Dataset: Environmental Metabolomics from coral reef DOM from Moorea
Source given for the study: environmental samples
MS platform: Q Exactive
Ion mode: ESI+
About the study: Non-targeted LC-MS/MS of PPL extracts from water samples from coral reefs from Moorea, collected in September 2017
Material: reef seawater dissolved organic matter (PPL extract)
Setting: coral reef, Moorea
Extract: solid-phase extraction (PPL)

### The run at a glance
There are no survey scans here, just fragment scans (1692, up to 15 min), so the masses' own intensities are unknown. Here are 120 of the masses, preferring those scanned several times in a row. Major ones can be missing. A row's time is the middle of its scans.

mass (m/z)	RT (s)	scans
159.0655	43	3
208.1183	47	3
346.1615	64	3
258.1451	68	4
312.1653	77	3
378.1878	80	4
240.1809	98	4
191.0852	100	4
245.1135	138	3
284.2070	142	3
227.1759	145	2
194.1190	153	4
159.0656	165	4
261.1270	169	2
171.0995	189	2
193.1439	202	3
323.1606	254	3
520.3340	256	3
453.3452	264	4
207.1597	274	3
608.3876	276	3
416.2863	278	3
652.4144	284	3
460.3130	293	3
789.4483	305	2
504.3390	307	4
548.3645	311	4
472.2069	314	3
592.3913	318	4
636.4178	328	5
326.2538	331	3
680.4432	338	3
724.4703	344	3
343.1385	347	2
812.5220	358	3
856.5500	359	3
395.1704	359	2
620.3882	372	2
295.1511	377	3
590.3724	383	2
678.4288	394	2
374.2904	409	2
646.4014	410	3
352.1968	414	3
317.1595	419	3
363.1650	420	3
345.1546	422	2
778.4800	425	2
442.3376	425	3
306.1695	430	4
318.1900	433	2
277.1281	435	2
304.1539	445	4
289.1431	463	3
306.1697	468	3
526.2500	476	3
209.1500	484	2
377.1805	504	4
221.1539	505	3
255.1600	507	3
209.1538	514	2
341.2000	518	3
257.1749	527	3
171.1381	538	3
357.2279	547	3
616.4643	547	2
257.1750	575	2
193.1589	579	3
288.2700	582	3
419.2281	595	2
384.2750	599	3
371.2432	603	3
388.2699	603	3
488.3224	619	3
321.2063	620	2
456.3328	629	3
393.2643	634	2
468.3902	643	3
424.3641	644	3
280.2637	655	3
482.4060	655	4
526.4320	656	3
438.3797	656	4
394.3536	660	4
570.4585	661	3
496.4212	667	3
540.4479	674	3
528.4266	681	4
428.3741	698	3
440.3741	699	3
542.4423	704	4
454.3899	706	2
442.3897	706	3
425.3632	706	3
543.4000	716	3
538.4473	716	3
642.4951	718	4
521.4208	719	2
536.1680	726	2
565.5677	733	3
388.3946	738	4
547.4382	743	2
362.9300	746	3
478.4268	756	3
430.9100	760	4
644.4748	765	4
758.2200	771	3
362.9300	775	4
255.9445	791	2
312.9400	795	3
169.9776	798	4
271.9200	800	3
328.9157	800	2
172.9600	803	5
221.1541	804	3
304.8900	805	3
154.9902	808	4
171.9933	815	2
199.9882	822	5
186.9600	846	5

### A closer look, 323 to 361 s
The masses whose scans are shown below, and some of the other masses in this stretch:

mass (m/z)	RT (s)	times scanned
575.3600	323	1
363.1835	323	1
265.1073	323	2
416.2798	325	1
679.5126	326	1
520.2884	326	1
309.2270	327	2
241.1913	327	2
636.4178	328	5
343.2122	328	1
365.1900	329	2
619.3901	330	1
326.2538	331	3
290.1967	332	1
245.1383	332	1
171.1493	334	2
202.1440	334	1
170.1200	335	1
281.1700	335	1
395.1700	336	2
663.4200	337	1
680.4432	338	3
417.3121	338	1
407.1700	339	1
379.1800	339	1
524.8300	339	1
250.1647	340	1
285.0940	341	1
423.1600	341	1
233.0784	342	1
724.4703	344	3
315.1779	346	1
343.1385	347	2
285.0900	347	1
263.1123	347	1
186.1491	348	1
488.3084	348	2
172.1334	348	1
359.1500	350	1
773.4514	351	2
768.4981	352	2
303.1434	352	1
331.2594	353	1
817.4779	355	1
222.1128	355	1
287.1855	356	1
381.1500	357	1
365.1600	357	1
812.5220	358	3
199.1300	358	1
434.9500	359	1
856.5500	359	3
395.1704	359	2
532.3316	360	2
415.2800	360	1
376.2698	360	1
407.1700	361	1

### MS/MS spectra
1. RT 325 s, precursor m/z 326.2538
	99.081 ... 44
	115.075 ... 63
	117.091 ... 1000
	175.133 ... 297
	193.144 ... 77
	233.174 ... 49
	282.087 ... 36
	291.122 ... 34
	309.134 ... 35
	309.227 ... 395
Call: Tentatively PPG (5), CC(O)COC(C)COC(C)COC(C)COC(C)CO or a related isomer (C15H32O6, [M+NH4]+).
Chance of each structure for C15H32O6 [M+NH4]+: PPG (5), CC(O)COC(C)COC(C)COC(C)COC(C)CO 0.33; OCCCOCCCOCCCOCCCOCCCO 0.22; CC(O)COCC(C)OCC(C)OCC(C)OCC(C)O (in silico) 0.06; CC(O)COC(C)COCC(C)OCC(C)OCC(C)O 0.04; CC(O)COCC(C)OC(C)COCC(C)OC(C)CO 0.03; other 0.32
Peaks: 309.227 = C15H33O6+ loss of NH3; 233.174 = C12H25O4+; 193.144 = C9H21O4+ loss of C6H15NO2; 175.133 = C9H19O3+; 117.091 = C6H13O2+; 115.075 = C6H11O2+; 99.081 = C6H11O+

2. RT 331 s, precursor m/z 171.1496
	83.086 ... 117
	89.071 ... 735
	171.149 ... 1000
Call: Likely formula C9H18N2O ([M+H]+, ion C9H19N2O+).
Chance of each structure for C9H18N2O [M+H]+: 2-amino-N-cyclohexylpropanamide, CC(N)C(=O)NC1CCCCC1 0.08; 2-(methylamino)-N-(1-methylcyclopentyl)acetamide, CNCC(=O)NC1(C)CCCC1 0.04; 1-Cyclohexyl-3-ethylurea, CCNC(=O)NC1CCCCC1 0.04; other 0.84
Peaks: 171.149 = precursor; 89.071 = C3H9N2O+ loss of C6H10; 83.086 = C6H11+ loss of C3H8N2O

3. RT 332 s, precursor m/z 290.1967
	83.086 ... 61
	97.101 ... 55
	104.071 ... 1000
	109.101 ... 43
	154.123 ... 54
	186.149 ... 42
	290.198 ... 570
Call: Best ion formula, uncertain: C14H28NO5+. This ion alone may not settle the call.
Peaks: 290.198 = precursor; 186.149 = C10H20NO2+ loss of C4H8O3; 154.123 = C9H16NO+ loss of C5H12O4; 109.101 = C8H13+ loss of C6H15NO5; 104.071 = C4H10NO2+ loss of C10H18O3; 97.101 = C7H13+ loss of C7H15NO5; 83.086 = C6H11+

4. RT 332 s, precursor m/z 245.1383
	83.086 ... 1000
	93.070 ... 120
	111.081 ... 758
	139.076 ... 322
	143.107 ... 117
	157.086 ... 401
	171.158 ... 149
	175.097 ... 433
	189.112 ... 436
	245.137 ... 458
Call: Likely formula C12H20O5 ([M+H]+, ion C12H21O5+).
Peaks: 245.137 = precursor; 189.112 = C9H17O4+ loss of C3H4O; 175.097 = C8H15O4+ loss of C4H6O; 157.086 = C8H13O3+ loss of C4H8O2; 143.107 = C8H15O2+ loss of C4H6O3; 139.076 = C8H11O2+ loss of C4H10O3; 111.081 = C7H11O+ loss of C5H10O4; 93.070 = C7H9+ loss of C5H12O5; 83.086 = C6H11+ loss of C6H10O5

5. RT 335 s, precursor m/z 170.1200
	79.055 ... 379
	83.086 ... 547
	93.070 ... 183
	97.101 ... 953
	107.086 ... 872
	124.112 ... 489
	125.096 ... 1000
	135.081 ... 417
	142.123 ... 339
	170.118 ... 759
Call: Likely formula C9H15NO2 ([M+H]+, ion C9H16NO2+).
Peaks: 170.118 = precursor; 142.123 = C8H16NO+ loss of CO; 135.081 = C9H11O+ loss of H2O + NH3; 125.096 = C8H13O+ loss of CH3NO; 124.112 = C8H14N+ loss of CH2O2; 107.086 = C8H11+ loss of CH5NO2; 97.101 = C7H13+ loss of C2H3NO2; 93.070 = C7H9+ loss of C2H7NO2; 83.086 = C6H11+ loss of C3H5NO2; 79.055 = C6H7+ loss of C3H9NO2

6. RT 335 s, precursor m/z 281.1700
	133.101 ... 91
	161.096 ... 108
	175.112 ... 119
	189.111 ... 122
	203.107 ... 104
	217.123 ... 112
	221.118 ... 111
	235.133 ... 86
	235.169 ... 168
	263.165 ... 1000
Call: Small ions: 133.101 C10H13+.

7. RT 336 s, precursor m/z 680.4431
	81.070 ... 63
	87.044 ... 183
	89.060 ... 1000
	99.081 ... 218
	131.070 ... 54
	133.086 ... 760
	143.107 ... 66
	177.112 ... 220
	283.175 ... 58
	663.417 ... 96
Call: Tentatively OCCOCCOCCOCCOCCOCCOCCCCOCCOCCOCCOCCOCCOCCOCCO or a related isomer (C30H62O15, [M+NH4]+). Class: Organooxygen compounds.
Peaks: 663.417 = C30H63O15+ loss of NH3; 283.175 = C12H27O7+; 177.112 = C8H17O4+; 143.107 = C8H15O2+; 133.086 = C6H13O3+; 131.070 = C6H11O3+; 99.081 = C6H11O+; 89.060 = C4H9O2+; 87.044 = C4H7O2+; 81.070 = C6H9+

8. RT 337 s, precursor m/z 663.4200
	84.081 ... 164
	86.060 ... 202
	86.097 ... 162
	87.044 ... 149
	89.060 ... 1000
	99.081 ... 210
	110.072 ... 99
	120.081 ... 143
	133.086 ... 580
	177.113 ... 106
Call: Elutes with scan 7, and the two masses fit one molecule, C30H62O15, as [M+NH4]+ there and [M+H]+ here. Going by this scan only: Small ions: 120.081 C8H10N+, 89.060 C4H9O2+, 87.044 C4H7O2+, 86.097 C5H12N+, 86.060 C4H8NO+, 84.081 C5H10N+.

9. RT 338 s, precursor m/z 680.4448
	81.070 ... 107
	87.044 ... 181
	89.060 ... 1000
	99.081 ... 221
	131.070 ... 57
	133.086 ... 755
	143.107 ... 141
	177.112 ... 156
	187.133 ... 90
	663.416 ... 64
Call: Tentatively OCCOCCOCCOCCOCCOCCOCCCCOCCOCCOCCOCCOCCOCCOCCO or a related isomer (C30H62O15, [M+NH4]+). Class: Organooxygen compounds.
Peaks: 663.416 = C30H63O15+ loss of NH3; 187.133 = C10H19O3+; 177.112 = C8H17O4+; 143.107 = C8H15O2+; 133.086 = C6H13O3+; 131.070 = C6H11O3+; 99.081 = C6H11O+; 89.060 = C4H9O2+; 87.044 = C4H7O2+; 81.070 = C6H9+

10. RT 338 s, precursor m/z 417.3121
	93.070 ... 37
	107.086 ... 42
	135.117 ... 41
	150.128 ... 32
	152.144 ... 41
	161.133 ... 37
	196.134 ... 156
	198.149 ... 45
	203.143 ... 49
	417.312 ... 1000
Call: Likely formula C25H40N2O3 ([M+H]+, ion C25H41N2O3+).
Peaks: 417.312 = precursor; 203.143 = C14H19O+; 198.149 = C11H20NO2+; 196.134 = C11H18NO2+; 161.133 = C12H17+; 152.144 = C10H18N+; 150.128 = C10H16N+; 135.117 = C10H15+; 107.086 = C8H11+; 93.070 = C7H9+

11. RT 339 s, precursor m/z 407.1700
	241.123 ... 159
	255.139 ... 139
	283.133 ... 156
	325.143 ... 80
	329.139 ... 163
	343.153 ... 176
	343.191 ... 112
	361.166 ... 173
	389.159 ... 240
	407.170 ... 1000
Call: Likely formula C21H26O8 ([M+H]+, ion C21H27O8+).
Chance of each structure for C21H26O8 [M+H]+: Ailantinol A, COC(=O)C(C)C1CC(=O)OC2CC3C(C)=CC(=O)C(O)C3(C)C3C(=O)OCC213 0.07; C=C1C(O)C2(O)OCC34C(CC5C(C)=CC(=O)C(O)C5(C)C23)OC(=O)C(OC)C14 0.04; other 0.89
Peaks: 407.170 = precursor; 389.159 = C21H25O7+ loss of H2O; 361.166 = C20H25O6+ loss of CH2O2; 343.153 = C20H23O5+ loss of CH2O2 + H2O; 329.139 = C19H21O5+ loss of C2H6O3; 325.143 = C20H21O4+; 283.133 = C18H19O3+ loss of C3H8O5; 255.139 = C17H19O2+ loss of C4H8O6; 241.123 = C16H17O2+ loss of C5H10O6

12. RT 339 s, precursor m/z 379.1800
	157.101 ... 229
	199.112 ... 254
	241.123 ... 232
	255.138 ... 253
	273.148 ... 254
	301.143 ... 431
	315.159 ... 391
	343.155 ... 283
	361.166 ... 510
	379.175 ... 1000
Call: Reads as calcium adduct ion (CaC16H34NO4Cl+).

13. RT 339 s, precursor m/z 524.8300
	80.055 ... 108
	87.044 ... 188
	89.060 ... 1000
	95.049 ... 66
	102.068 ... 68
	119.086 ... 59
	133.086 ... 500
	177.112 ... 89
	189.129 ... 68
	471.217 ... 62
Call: Small ions: 119.086 C9H11+, 89.060 C4H9O2+, 87.044 C4H7O2+.

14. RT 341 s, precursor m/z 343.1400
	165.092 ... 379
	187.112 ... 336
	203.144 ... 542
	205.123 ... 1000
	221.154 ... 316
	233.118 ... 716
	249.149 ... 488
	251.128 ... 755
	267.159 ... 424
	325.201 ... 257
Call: Reads as calcium adduct ion (CaC13H28O6Na+).

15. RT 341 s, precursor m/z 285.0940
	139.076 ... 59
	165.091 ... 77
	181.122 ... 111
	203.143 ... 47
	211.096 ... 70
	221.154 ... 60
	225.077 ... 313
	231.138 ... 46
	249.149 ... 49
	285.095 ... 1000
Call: Not annotated.

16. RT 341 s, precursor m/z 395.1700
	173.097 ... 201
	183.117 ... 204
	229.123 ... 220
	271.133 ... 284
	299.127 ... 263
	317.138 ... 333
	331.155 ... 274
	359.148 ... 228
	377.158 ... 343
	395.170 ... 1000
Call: Likely formula C20H26O8 ([M+H]+, ion C20H27O8+).
Peaks: 395.170 = precursor; 377.158 = C20H25O7+ loss of H2O; 359.148 = C20H23O6+ loss of 2 H2O; 331.155 = C19H23O5+ loss of CH2O2 + H2O; 317.138 = C18H21O5+ loss of C2H6O3; 299.127 = C18H19O4+; 271.133 = C17H19O3+ loss of C3H8O5; 229.123 = C15H17O2+ loss of C5H10O6; 183.117 = C14H15+; 173.097 = C12H13O+

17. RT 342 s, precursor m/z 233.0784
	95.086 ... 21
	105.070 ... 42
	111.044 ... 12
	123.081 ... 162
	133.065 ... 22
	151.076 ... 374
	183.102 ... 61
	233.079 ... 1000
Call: Likely formula C11H14O4 ([M+Na]+, ion C11H14NaO4+).
Chance of each structure for C11H14O4 [M+Na]+: COc1ccc(CCC(=O)O)cc1OC 0.16; other 0.84
Peaks: 233.079 = precursor; 151.076 = C9H11O2+ loss of C2H3NaO2; 133.065 = C9H9O+ loss of C2H5NaO3; 123.081 = C8H11O+ loss of C3H3NaO3; 105.070 = C8H9+ loss of C3H5NaO4; 95.086 = C7H11+ loss of C4H3NaO4

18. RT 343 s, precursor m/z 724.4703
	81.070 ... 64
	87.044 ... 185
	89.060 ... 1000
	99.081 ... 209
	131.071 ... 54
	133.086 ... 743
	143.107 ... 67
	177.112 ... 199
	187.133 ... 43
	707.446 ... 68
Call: Best ion formula, uncertain: C32H70NO16+.
Chance of each structure for C32H66O16 [M+NH4]+: OCCOCCOCCOCCOCCOCCOCCOCCCCOCCOCCOCCOCCOCCOCCOCCO (in silico) 0.11; CCOCCOCCOCCOCCOCCOCCOCCOCCOCCOCCOCCOCCOCCOCCOCCO 0.04; other 0.85
Peaks: 707.446 = C32H67O16+ loss of NH3; 187.133 = C10H19O3+; 177.112 = C8H17O4+; 143.107 = C8H15O2+; 133.086 = C6H13O3+; 131.071 = C6H11O3+; 99.081 = C6H11O+; 89.060 = C4H9O2+; 87.044 = C4H7O2+; 81.070 = C6H9+

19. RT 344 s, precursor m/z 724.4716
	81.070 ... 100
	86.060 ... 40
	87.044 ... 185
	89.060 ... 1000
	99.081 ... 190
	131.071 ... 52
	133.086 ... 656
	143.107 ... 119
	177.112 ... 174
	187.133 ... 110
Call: Best ion formula, uncertain: C32H70NO16+.
Chance of each structure for C32H66O16 [M+NH4]+: OCCOCCOCCOCCOCCOCCOCCOCCCCOCCOCCOCCOCCOCCOCCOCCO (in silico) 0.11; CCOCCOCCOCCOCCOCCOCCOCCOCCOCCOCCOCCOCCOCCOCCOCCO 0.04; other 0.85
Peaks: 187.133 = C10H19O3+; 177.112 = C8H17O4+; 143.107 = C8H15O2+; 133.086 = C6H13O3+; 131.071 = C6H11O3+; 99.081 = C6H11O+; 89.060 = C4H9O2+; 87.044 = C4H7O2+; 81.070 = C6H9+

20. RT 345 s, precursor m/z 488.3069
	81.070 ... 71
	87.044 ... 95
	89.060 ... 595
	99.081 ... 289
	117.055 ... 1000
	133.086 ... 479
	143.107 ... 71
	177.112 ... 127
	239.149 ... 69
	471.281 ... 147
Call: Likely formula C21H42O11 ([M+NH4]+, ion C21H46NO11+).
Peaks: 471.281 = C21H43O11+ loss of NH3; 239.149 = C10H23O6+; 177.112 = C8H17O4+; 143.107 = C8H15O2+; 133.086 = C6H13O3+; 117.055 = C5H9O3+; 99.081 = C6H11O+; 89.060 = C4H9O2+; 87.044 = C4H7O2+; 81.070 = C6H9+

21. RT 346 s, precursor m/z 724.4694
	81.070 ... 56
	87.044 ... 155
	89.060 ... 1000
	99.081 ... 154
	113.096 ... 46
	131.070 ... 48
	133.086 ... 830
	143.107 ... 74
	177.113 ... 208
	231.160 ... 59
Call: Best ion formula, uncertain: C32H70NO16+.
Chance of each structure for C32H66O16 [M+NH4]+: OCCOCCOCCOCCOCCOCCOCCOCCCCOCCOCCOCCOCCOCCOCCOCCO (in silico) 0.11; CCOCCOCCOCCOCCOCCOCCOCCOCCOCCOCCOCCOCCOCCOCCOCCO 0.04; other 0.85
Peaks: 231.160 = C12H23O4+; 177.113 = C8H17O4+; 143.107 = C8H15O2+; 133.086 = C6H13O3+; 131.070 = C6H11O3+; 113.096 = C7H13O+; 99.081 = C6H11O+; 89.060 = C4H9O2+; 87.044 = C4H7O2+; 81.070 = C6H9+

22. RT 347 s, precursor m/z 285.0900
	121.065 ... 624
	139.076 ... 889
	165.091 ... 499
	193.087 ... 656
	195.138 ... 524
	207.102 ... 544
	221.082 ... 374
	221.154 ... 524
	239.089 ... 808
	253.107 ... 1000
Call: No confident match or formula.

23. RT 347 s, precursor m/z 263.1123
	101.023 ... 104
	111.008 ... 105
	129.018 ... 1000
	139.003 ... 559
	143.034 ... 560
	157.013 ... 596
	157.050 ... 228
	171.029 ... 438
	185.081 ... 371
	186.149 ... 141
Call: Likely formula C11H18O7 ([M+H]+, ion C11H19O7+). This scan alone may not settle the call.
Peaks: 185.081 = C9H13O4+ loss of C2H6O3; 157.050 = C7H9O4+ loss of C4H10O3; 143.034 = C6H7O4+ loss of C5H12O3; 129.018 = C5H5O4+ loss of C6H14O3; 111.008 = C5H3O3+; 101.023 = C4H5O3+ loss of C7H14O4

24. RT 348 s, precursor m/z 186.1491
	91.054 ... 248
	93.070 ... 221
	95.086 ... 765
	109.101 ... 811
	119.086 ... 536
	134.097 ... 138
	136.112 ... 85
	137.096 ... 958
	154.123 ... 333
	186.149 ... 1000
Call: The ion is C10H20NO2+.
Peaks: 186.149 = precursor; 154.123 = C9H16NO+ loss of CH4O; 137.096 = C9H13O+; 136.112 = C9H14N+; 134.097 = C9H12N+; 119.086 = C9H11+; 109.101 = C8H13+ loss of C2H7NO2; 95.086 = C7H11+ loss of C3H9NO2; 93.070 = C7H9+; 91.054 = C7H7+

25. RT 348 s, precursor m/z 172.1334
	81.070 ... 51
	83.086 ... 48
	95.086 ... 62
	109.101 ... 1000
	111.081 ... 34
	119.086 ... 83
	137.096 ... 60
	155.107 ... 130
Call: Likely formula C9H14O2 ([M+NH4]+, ion C9H18NO2+).
Peaks: 155.107 = C9H15O2+ loss of NH3; 137.096 = C9H13O+ loss of H2O + NH3; 119.086 = C9H11+ loss of 2 H2O + NH3; 109.101 = C8H13+ loss of CH5NO2; 95.086 = C7H11+ loss of C2H7NO2; 83.086 = C6H11+ loss of C3H7NO2; 81.070 = C6H9+ loss of C3H9NO2

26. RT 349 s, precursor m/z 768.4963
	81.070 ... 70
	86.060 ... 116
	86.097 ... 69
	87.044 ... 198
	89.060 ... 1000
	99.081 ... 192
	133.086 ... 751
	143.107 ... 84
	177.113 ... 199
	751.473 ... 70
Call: Likely formula C34H70O17 ([M+NH4]+, ion C34H74NO17+).
Chance of each structure for C34H70O17 [M+NH4]+: CCC(CO)(COCCOCCOCCOCCOCCOCCOCCO)COCCOCCOCCOCCOCCOCCOCCO (in silico) 0.07; CCC(COCCOCCOCCOCCO)(COCCOCCOCCOCCOCCO)COCCOCCOCCOCCOCCO (in silico) 0.04; other 0.89
Peaks: 751.473 = C34H71O17+ loss of NH3; 177.113 = C8H17O4+; 143.107 = C8H15O2+; 133.086 = C6H13O3+; 99.081 = C6H11O+; 89.060 = C4H9O2+; 87.044 = C4H7O2+; 81.070 = C6H9+

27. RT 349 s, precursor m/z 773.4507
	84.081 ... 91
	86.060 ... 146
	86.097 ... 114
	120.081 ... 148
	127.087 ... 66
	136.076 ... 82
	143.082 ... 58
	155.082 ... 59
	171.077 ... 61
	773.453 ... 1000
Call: Elutes with scan 26, and together they fit one molecule, C34H70O17, as [M+NH4]+ there and [M+Na]+ here. Without that clue: Small ions: 120.081 C8H10N+, 86.097 C5H12N+, 86.060 C4H8NO+, 84.081 C5H10N+.

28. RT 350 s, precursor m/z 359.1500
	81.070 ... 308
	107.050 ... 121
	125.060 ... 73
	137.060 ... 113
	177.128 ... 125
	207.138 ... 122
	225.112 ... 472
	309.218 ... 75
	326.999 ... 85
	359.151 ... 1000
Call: Best ion formula, uncertain: C20H23O6+.
Peaks: 359.151 = precursor; 225.112 = C12H17O4+ loss of C8H6O2; 207.138 = C13H19O2+ loss of C7H4O4; 177.128 = C12H17O+ loss of C8H6O5; 137.060 = C8H9O2+; 125.060 = C7H9O2+; 107.050 = C7H7O+; 81.070 = C6H9+

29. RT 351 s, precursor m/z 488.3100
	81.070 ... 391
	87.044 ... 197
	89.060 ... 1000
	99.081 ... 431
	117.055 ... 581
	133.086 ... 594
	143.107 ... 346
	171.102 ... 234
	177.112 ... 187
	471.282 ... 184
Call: Likely formula C21H42O11 ([M+NH4]+, ion C21H46NO11+).
Peaks: 471.282 = C21H43O11+ loss of NH3; 177.112 = C8H17O4+; 171.102 = C9H15O3+; 143.107 = C8H15O2+; 133.086 = C6H13O3+; 117.055 = C5H9O3+; 99.081 = C6H11O+; 89.060 = C4H9O2+; 87.044 = C4H7O2+; 81.070 = C6H9+

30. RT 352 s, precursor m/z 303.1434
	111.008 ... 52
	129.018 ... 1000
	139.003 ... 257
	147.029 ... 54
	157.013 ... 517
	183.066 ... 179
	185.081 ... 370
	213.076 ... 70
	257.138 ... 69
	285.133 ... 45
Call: The ion is C14H23O7+.
Peaks: 285.133 = C14H21O6+ loss of H2O; 257.138 = C13H21O5+ loss of CH2O2; 213.076 = C10H13O5+ loss of C4H10O2; 185.081 = C9H13O4+ loss of C5H10O3; 183.066 = C9H11O4+ loss of C5H12O3; 157.013 = C6H5O5+ loss of C8H18O2; 147.029 = C5H7O5+ loss of C9H16O2; 129.018 = C5H5O4+ loss of C9H18O3; 111.008 = C5H3O3+ loss of C9H20O4

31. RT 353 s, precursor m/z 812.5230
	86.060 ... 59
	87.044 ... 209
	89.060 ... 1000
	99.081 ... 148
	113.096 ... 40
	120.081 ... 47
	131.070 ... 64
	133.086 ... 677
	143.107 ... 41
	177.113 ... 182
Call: Likely formula C36H74O18 ([M+NH4]+, ion C36H78NO18+).
Peaks: 177.113 = C8H17O4+; 143.107 = C8H15O2+; 133.086 = C6H13O3+; 131.070 = C6H11O3+; 113.096 = C7H13O+; 99.081 = C6H11O+; 89.060 = C4H9O2+; 87.044 = C4H7O2+

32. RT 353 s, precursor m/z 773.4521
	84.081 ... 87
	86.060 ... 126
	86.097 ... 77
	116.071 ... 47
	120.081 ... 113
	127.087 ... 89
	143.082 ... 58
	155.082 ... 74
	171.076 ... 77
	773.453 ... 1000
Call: Appears at about the same time as scan 26, and the two masses fit one molecule, C34H70O17, as [M+NH4]+ there and [M+Na]+ here. Without that clue: Small ions: 171.076 C7H11N2O3+, 120.081 C8H10N+, 116.071 C5H10NO2+, 86.097 C5H12N+, 86.060 C4H8NO+, 84.081 C5H10N+.

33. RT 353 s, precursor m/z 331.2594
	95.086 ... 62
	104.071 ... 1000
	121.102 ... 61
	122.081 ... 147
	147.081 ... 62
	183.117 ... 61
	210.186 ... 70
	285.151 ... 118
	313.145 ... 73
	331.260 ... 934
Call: Formula candidates: C17H35N2O4+ 0.19. Small ions: 122.081 C4H12NO3+, 121.102 C9H13+, 104.071 C4H10NO2+, 95.086 C7H11+.

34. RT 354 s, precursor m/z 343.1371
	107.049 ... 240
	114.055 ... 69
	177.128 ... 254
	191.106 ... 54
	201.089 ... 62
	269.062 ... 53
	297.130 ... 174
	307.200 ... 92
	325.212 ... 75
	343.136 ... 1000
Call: Likely formula C14H24O8 ([M+Na]+, ion C14H24NaO8+). This scan alone may not settle the call.
Peaks: 343.136 = precursor; 297.130 = C13H22NaO6+ loss of CH2O2; 269.062 = C10H14NaO7+ loss of C4H10O; 191.106 = C12H15O2+; 177.128 = C12H17O+; 107.049 = C7H7O+

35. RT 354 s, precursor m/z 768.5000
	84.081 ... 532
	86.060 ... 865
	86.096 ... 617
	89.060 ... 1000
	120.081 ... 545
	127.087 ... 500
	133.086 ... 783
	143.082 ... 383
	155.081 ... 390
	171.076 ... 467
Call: Best ion formula, uncertain: C34H74NO17+. This scan alone may not settle the call.
Peaks: 133.086 = C6H13O3+; 89.060 = C4H9O2+

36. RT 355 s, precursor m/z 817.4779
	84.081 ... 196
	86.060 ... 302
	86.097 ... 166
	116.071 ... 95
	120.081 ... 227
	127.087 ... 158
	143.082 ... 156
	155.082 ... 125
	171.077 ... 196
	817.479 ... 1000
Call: Elutes with scan 31, and together they fit one molecule, C36H74O18, as [M+NH4]+ there and [M+Na]+ here. Without that clue: Small ions: 143.082 C6H11N2O2+, 120.081 C8H10N+, 116.071 C5H10NO2+, 86.097 C5H12N+, 86.060 C4H8NO+, 84.081 C5H10N+.

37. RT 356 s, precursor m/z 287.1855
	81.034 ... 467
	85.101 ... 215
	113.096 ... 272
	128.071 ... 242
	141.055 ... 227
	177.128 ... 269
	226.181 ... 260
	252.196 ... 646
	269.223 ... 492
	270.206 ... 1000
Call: Best ion formula, uncertain: C15H27O5+. This ion alone may not settle the call.
Peaks: 177.128 = C12H17O+; 141.055 = C7H9O3+ loss of C8H18O2; 113.096 = C7H13O+ loss of C8H14O4; 85.101 = C6H13+; 81.034 = C5H5O+

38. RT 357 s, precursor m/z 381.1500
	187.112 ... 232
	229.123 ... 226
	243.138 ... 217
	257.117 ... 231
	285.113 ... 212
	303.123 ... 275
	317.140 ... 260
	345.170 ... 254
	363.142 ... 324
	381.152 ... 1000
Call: Reads as calcium adduct ion (CaC14H31NO6S+).

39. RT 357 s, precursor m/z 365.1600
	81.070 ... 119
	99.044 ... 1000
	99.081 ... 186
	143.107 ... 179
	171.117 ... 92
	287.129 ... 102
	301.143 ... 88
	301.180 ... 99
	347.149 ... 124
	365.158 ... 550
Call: Likely formula C19H24O7 ([M+H]+, ion C19H25O7+).
Peaks: 365.158 = precursor; 347.149 = C19H23O6+ loss of H2O; 301.143 = C18H21O4+ loss of CH2O2 + H2O; 287.129 = C17H19O4+ loss of C2H6O3; 171.117 = C13H15+ loss of C6H10O7; 143.107 = C8H15O2+; 99.081 = C6H11O+; 99.044 = C5H7O2+; 81.070 = C6H9+

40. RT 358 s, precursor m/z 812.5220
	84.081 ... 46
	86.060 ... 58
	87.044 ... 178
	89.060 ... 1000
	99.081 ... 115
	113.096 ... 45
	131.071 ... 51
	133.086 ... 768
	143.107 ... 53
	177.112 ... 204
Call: Likely formula C36H74O18 ([M+NH4]+, ion C36H78NO18+).
Peaks: 177.112 = C8H17O4+; 143.107 = C8H15O2+; 133.086 = C6H13O3+; 131.071 = C6H11O3+; 113.096 = C7H13O+; 99.081 = C6H11O+; 89.060 = C4H9O2+; 87.044 = C4H7O2+

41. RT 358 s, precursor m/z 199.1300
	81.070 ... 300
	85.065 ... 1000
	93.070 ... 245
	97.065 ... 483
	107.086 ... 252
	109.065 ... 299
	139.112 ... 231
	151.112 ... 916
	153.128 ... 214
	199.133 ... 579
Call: Unknown.

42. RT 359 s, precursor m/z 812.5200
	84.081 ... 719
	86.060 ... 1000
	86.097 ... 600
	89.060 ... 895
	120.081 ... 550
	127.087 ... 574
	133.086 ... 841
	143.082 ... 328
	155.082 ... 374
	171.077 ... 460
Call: Best ion formula, uncertain: C36H78NO18+.
Peaks: 133.086 = C6H13O3+; 89.060 = C4H9O2+

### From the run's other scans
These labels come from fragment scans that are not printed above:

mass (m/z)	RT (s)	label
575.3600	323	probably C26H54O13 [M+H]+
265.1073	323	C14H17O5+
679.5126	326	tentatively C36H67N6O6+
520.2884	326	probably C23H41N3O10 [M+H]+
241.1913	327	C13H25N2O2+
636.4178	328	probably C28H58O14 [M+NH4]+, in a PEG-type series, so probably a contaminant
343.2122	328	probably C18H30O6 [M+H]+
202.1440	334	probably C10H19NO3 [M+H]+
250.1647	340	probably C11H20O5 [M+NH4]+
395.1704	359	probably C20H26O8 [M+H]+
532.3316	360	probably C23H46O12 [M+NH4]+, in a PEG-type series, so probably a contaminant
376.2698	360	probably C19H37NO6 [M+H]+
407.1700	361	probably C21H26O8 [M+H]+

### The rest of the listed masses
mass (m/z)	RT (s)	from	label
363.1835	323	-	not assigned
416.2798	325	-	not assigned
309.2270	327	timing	probably [M+H]+ of the molecule that gives 326.2538 (tentatively PPG (5) or an isomer), usually a lab contaminant
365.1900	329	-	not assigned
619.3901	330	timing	probably [M+H]+ of the molecule that gives 636.4178 (C28H58O14), in a PEG-type series, so probably a contaminant
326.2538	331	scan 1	tentatively PPG (5) or an isomer, C15H32O6 [M+NH4]+, usually a lab contaminant
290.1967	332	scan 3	tentatively C14H28NO5+
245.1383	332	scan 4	probably C12H20O5 [M+H]+
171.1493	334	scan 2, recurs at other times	probably C9H18N2O [M+H]+ (perhaps background, or a peak's tail)
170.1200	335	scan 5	probably C9H15NO2 [M+H]+
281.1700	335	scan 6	not assigned
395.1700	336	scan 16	probably C20H26O8 [M+H]+
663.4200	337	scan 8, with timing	probably [M+H]+ of the molecule that gives 680.4432 (C30H62O15), usually a lab contaminant
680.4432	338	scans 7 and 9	tentatively OCCOCCOCCOCCOCCOCCOCCCCOCCOCCOCCOCCOCCOCCOCCO or an isomer, C30H62O15 [M+NH4]+, usually a lab contaminant
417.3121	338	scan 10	probably C25H40N2O3 [M+H]+
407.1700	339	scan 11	probably C21H26O8 [M+H]+
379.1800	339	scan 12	probably a calcium adduct ion
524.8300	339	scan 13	not assigned
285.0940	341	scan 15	not assigned
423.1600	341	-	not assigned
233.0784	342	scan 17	probably C11H14O4 [M+Na]+
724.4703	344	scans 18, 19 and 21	tentatively C32H70NO16+, in a PEG-type series, so probably a contaminant
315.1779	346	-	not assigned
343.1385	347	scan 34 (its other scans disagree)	probably C14H24O8 [M+Na]+
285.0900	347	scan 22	not assigned
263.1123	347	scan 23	probably C11H18O7 [M+H]+
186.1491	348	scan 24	C10H20NO2+
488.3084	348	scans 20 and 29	probably C21H42O11 [M+NH4]+, in a PEG-type series, so probably a contaminant
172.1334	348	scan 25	probably C9H14O2 [M+NH4]+
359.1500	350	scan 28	tentatively C20H23O6+
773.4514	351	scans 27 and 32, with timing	probably [M+Na]+ of the molecule that gives 768.4981 (C34H70O17), in a PEG-type series, so probably a contaminant
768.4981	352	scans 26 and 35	probably C34H70O17 [M+NH4]+, in a PEG-type series, so probably a contaminant
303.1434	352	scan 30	C14H23O7+
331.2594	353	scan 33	not assigned
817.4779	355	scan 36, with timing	probably [M+Na]+ of the molecule that gives 812.5220 (C36H74O18), in a PEG-type series, so probably a contaminant
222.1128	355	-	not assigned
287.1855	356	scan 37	tentatively C15H27O5+
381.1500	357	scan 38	probably a calcium adduct ion
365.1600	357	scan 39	probably C19H24O7 [M+H]+
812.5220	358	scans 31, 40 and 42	probably C36H74O18 [M+NH4]+, in a PEG-type series, so probably a contaminant
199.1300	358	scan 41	not assigned
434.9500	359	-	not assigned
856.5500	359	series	likely a PEG-type polymer or detergent, in a series with steps of C2H4O
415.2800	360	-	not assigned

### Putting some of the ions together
- At 328 s, 2 masses probably come from one molecule, C28H58O14, in a PEG-type series, so probably a contaminant: 636.4178 [M+NH4]+ and 619.3901 [M+H]+.
- At 331 s, 2 masses probably come from one molecule, tentatively PPG (5) or an isomer (C15H32O6), usually a lab contaminant: 326.2538 [M+NH4]+ and 309.2270 [M+H]+.
- At 338 s, 2 masses probably come from one molecule, tentatively OCCOCCOCCOCCOCCOCCOCCCCOCCOCCOCCOCCOCCOCCOCCO or an isomer (C30H62O15), usually a lab contaminant: 680.4432 [M+NH4]+ and 663.4200 [M+H]+.
- At 352 s, 2 masses probably come from one molecule, C34H70O17, in a PEG-type series, so probably a contaminant: 768.4981 [M+NH4]+ and 773.4514 [M+Na]+.
- At 358 s, 2 masses probably come from one molecule, C36H74O18, in a PEG-type series, so probably a contaminant: 812.5220 [M+NH4]+ and 817.4779 [M+Na]+.